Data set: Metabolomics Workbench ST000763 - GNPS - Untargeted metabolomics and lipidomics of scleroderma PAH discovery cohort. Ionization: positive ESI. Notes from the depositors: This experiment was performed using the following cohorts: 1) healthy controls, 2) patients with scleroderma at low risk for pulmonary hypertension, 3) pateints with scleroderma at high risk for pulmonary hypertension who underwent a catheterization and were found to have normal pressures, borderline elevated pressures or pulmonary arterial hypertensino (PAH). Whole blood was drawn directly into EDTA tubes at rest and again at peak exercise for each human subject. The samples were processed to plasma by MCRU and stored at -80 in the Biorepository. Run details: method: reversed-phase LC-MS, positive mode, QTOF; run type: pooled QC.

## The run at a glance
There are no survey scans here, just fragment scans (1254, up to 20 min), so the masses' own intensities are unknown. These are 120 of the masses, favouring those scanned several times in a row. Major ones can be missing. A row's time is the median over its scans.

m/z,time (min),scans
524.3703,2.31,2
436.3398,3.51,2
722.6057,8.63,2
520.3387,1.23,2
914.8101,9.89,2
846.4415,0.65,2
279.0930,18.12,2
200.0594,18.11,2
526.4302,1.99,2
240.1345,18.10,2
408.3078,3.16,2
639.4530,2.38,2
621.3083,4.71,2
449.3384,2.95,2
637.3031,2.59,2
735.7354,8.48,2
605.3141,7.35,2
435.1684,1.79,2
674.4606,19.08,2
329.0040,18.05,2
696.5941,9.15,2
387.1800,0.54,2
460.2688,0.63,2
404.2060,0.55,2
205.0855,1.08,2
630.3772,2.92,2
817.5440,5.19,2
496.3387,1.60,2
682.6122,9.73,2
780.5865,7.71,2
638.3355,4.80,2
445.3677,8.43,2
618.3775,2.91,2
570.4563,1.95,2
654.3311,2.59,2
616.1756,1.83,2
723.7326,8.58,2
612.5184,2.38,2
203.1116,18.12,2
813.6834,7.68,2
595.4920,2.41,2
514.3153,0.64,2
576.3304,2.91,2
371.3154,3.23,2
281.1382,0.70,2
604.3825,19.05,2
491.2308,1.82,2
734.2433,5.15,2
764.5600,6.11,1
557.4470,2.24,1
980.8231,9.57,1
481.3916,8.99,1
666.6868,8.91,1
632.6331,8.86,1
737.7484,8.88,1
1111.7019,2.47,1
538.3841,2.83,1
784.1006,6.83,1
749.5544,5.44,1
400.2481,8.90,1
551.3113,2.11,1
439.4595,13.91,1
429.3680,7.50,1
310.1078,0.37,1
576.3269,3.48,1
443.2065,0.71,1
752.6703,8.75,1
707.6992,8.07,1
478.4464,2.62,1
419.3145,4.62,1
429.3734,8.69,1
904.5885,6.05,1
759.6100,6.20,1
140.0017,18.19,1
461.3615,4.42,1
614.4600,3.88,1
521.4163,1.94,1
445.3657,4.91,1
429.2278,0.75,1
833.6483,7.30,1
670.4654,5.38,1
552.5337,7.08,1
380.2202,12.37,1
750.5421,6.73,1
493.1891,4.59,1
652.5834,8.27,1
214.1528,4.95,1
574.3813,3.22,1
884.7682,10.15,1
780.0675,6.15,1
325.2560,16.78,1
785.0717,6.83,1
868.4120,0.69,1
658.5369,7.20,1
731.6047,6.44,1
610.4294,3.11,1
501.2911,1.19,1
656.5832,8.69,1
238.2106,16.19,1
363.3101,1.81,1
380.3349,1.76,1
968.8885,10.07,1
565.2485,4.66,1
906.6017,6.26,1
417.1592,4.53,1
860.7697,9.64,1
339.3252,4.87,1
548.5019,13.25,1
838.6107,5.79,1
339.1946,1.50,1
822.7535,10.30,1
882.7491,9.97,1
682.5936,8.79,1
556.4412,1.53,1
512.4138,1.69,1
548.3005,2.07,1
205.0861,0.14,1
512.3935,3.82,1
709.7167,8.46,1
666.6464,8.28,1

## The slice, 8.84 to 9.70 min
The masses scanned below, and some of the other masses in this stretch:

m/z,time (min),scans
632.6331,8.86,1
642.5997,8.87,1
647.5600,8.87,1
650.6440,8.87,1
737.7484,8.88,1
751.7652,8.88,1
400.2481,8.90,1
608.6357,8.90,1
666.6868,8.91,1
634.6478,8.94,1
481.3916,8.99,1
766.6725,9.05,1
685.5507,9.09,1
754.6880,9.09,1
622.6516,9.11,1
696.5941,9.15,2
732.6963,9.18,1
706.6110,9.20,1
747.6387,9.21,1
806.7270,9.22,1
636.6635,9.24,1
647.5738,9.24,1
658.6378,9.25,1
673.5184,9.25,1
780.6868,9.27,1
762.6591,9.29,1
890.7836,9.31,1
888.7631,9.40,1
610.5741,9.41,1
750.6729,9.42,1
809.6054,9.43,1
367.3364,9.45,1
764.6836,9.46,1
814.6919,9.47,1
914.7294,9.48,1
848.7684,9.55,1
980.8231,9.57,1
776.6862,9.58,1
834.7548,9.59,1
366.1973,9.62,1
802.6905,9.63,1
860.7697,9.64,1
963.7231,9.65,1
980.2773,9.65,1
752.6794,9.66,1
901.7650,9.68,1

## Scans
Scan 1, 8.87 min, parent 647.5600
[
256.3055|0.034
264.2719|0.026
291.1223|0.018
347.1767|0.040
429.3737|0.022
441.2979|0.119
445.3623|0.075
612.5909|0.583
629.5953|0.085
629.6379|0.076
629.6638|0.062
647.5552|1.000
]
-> Best ion formula, uncertain: C39H76NaO5+.

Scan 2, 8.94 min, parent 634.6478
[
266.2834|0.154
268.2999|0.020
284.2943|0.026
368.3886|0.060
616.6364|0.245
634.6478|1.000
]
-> The ion is C42H84NO2+.

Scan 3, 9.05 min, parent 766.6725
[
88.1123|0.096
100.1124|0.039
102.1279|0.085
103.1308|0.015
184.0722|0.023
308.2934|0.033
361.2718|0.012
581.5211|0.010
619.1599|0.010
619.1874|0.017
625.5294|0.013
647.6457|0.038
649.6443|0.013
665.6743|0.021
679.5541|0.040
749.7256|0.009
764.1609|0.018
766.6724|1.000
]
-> Low-mass fragments fit 102.1279 C6H16N+, 100.1124 C6H14N+, 88.1123 C5H14N+. No confident formula. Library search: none.

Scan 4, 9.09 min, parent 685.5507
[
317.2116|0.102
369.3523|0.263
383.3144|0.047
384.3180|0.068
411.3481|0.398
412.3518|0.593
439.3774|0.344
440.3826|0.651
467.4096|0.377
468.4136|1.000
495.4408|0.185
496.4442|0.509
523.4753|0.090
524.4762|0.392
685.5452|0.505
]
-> The ion is C45H74NaO3+. This ion alone may not settle the call. Some main peaks are unassigned, so the spectrum may be mixed.

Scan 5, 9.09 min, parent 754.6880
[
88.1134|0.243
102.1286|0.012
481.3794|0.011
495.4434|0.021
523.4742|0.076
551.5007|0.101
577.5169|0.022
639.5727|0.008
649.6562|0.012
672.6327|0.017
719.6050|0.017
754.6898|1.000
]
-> The ion is C46H92NO6+. A better scan would help confirm this.

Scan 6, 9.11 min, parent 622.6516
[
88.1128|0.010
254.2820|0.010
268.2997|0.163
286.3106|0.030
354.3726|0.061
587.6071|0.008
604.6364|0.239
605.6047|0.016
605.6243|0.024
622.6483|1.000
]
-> C41H84NO2+; most likely C41H83NO2 as [M+H]+. No structure assigned. (p = 0.97).
Structure candidates for C41H83NO2 [M+H]+, most likely first: CCCCCCCCCCCCCCCCCCCCCCC(=O)NC(C)C(O)CCCCCCCCCCCCCCC (in silico): 0.19; not listed: 0.81
Peak assignments: m/z 88.1128 C5H14N+; m/z 268.2997 C18H38N+; m/z 286.3106 C18H40NO+; m/z 354.3726 C23H48NO+; m/z 605.6243 C41H81O2+ (NH3 lost); m/z 622.6483 precursor

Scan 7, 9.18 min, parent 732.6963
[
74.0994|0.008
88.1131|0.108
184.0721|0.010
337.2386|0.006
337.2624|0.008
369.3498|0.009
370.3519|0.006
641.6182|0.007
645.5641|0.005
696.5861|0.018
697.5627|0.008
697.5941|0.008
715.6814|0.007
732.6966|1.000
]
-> Low-mass fragments fit 88.1131 C5H14N+. Formula candidates: C46H90N3O3+, score 0.35. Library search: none.

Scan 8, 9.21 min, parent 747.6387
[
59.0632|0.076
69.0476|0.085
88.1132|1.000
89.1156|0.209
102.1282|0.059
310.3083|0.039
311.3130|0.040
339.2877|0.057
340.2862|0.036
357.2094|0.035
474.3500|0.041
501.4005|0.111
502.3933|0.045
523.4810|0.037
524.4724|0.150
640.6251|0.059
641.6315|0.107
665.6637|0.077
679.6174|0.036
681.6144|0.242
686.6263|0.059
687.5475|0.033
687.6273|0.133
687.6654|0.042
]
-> The ion is C49H83N2O3+. This ion alone may not settle the call. (p = 0.93).
Peak assignments: m/z 88.1132 C5H14N+; m/z 102.1282 C6H16N+; m/z 524.4724 C35H60N2O+•; m/z 686.6263 C48H80NO+ (CH3NO2 lost)

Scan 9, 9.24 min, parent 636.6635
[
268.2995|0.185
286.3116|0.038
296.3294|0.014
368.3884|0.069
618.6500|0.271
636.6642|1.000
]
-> The ion is C42H86NO2+. (p = 1.00).
Peak assignments: m/z 268.2995 C18H38N+; m/z 286.3116 C18H40NO+; m/z 368.3884 C24H50NO+; m/z 636.6642 precursor

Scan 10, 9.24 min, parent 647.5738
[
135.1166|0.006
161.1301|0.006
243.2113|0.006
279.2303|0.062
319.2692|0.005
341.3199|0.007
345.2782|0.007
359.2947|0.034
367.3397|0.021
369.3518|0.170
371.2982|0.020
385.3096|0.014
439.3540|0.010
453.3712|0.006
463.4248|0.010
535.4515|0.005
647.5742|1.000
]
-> Tentatively the lipid CE 18:3 (C45H74O2, [M+H]+). (p = 0.52).
Peak assignments: m/z 341.3199 C25H41+; m/z 345.2782 C23H37O2+; m/z 359.2947 C24H39O2+; m/z 369.3518 C27H45+; m/z 385.3096 C26H41O2+; m/z 647.5742 precursor

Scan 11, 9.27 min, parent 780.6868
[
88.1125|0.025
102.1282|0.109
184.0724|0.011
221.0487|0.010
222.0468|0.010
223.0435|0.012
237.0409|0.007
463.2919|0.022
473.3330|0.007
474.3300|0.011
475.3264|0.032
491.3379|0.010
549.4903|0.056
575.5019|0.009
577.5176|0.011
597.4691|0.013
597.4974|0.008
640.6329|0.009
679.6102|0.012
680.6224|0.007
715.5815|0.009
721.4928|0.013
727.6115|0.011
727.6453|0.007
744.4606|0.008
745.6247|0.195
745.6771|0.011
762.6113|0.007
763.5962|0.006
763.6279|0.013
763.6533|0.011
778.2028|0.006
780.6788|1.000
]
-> Low-mass fragments fit 102.1282 C6H16N+, 88.1125 C5H14N+. No confident formula. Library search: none.

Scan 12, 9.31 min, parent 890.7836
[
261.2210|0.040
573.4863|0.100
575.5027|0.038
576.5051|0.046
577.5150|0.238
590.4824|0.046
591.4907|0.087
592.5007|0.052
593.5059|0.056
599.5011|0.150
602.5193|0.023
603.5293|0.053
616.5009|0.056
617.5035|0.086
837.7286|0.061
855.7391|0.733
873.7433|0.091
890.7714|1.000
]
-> Best ion formula, uncertain: C55H104NO7+. A better scan would help confirm this.

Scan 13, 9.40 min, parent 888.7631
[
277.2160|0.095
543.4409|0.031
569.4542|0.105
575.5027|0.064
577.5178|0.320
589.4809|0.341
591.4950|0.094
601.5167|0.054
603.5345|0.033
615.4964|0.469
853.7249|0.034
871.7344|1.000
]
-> The ion is C55H102NO7+. (p = 1.00).
Peak assignments: m/z 277.2160 C18H29O2+; m/z 575.5027 C37H67O4+; m/z 577.5178 C37H69O4+; m/z 589.4809 C37H65O5+; m/z 601.5167 C39H69O4+; m/z 615.4964 C39H67O5+

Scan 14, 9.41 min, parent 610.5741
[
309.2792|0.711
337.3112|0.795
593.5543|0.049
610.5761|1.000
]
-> Best ion formula, uncertain: C38H76NO4+. (p = 0.66).
Peak assignments: m/z 309.2792 C20H37O2+; m/z 337.3112 C22H41O2+; m/z 593.5543 C38H73O4+ (NH3 lost); m/z 610.5761 precursor

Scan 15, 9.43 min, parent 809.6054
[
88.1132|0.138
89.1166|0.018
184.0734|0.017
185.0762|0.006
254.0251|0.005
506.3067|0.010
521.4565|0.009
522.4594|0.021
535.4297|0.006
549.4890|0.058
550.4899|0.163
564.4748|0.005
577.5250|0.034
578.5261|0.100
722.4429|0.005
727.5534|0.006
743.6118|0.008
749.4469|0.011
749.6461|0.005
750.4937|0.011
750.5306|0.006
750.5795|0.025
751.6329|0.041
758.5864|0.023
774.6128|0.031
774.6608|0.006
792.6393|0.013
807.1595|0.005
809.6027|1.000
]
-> Best ion formula, uncertain: C49H86KO6+.
Peak assignments: m/z 521.4565 C33H61O4+; m/z 522.4594 C35H63K+•; m/z 549.4890 C35H65O4+; m/z 550.4899 C37H67K+•; m/z 758.5864 C45H83KO6+•; m/z 809.6027 precursor

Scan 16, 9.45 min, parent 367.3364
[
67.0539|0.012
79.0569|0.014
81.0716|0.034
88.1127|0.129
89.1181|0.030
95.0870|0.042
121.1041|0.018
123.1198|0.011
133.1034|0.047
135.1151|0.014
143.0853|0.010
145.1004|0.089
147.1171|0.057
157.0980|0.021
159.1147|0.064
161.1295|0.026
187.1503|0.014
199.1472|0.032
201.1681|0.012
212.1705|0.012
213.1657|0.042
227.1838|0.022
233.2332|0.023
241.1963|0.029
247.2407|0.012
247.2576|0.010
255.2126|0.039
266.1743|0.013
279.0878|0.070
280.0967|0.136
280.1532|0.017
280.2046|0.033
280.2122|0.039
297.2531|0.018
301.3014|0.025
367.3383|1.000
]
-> Low-mass fragments fit 147.1171 C11H15+, 143.0853 C11H11+, 88.1127 C5H14N+, 67.0539 C5H7+. No confident formula. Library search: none.

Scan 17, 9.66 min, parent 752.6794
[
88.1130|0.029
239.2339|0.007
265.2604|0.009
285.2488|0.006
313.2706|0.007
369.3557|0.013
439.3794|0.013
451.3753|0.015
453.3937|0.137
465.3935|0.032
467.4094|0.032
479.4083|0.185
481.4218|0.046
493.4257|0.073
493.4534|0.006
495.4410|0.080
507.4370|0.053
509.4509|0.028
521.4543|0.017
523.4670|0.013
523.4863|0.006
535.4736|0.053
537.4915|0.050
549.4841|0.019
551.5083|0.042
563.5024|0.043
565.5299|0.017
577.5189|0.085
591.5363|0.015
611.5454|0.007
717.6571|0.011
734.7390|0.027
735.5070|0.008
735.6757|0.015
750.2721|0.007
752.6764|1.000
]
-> C46H90NO6+; most likely C46H86O6 as [M+NH4]+. No structure assigned. (p = 0.98).
Peak assignments: m/z 439.3794 C27H51O4+; m/z 453.3937 C28H53O4+; m/z 465.3935 C29H53O4+; m/z 467.4094 C29H55O4+; m/z 479.4083 C30H55O4+; m/z 493.4257 C31H57O4+; m/z 495.4410 C31H59O4+; m/z 521.4543 C33H61O4+; m/z 535.4736 C34H63O4+; m/z 537.4915 C34H65O4+; m/z 563.5024 C36H67O4+; m/z 577.5189 C37H69O4+; m/z 591.5363 C38H71O4+; m/z 752.6764 precursor

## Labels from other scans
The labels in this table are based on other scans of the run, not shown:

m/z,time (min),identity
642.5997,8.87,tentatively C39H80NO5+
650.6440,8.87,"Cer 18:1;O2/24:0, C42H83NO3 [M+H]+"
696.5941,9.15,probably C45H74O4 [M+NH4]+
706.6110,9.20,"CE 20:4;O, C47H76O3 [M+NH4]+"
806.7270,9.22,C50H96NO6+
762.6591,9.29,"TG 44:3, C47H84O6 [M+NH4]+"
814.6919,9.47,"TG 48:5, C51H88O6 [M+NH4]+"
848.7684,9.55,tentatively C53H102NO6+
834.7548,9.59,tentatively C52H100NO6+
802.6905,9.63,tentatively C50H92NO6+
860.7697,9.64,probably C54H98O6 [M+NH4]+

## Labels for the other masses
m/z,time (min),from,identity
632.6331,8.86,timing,probably [M+H-H2O]+ of the molecule that gives 650.6440 (Cer 18:1;O2/24:0)
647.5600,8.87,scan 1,tentatively C39H76NaO5+
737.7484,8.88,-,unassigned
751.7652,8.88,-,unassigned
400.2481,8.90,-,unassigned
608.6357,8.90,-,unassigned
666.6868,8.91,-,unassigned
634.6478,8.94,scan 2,probably C42H84NO2+
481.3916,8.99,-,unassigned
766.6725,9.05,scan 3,unassigned
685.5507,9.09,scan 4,probably C45H74NaO3+ (the spectrum may be mixed)
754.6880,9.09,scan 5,probably C46H92NO6+
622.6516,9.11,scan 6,probably C41H83NO2 [M+H]+
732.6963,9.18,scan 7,unassigned
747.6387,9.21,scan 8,probably C49H83N2O3+
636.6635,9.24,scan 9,C42H86NO2+
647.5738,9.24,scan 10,"tentatively CE 18:3, C45H74O2 [M+H]+"
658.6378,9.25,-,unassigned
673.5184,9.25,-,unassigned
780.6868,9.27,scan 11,unassigned
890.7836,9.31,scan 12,tentatively C55H104NO7+
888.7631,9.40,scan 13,C55H102NO7+
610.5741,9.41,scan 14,tentatively C38H76NO4+
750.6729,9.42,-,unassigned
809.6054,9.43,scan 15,tentatively C49H86KO6+
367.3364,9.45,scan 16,unassigned
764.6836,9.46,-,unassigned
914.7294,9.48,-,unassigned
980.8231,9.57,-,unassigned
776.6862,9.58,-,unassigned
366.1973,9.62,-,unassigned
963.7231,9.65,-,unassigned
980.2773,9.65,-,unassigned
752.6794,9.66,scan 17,probably C46H86O6 [M+NH4]+
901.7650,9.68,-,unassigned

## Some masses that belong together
- At 8.87 min, 2 masses probably come from one molecule, Cer 18:1;O2/24:0 (C42H83NO3): 650.6440 [M+H]+ and 632.6331 [M+H-H2O]+.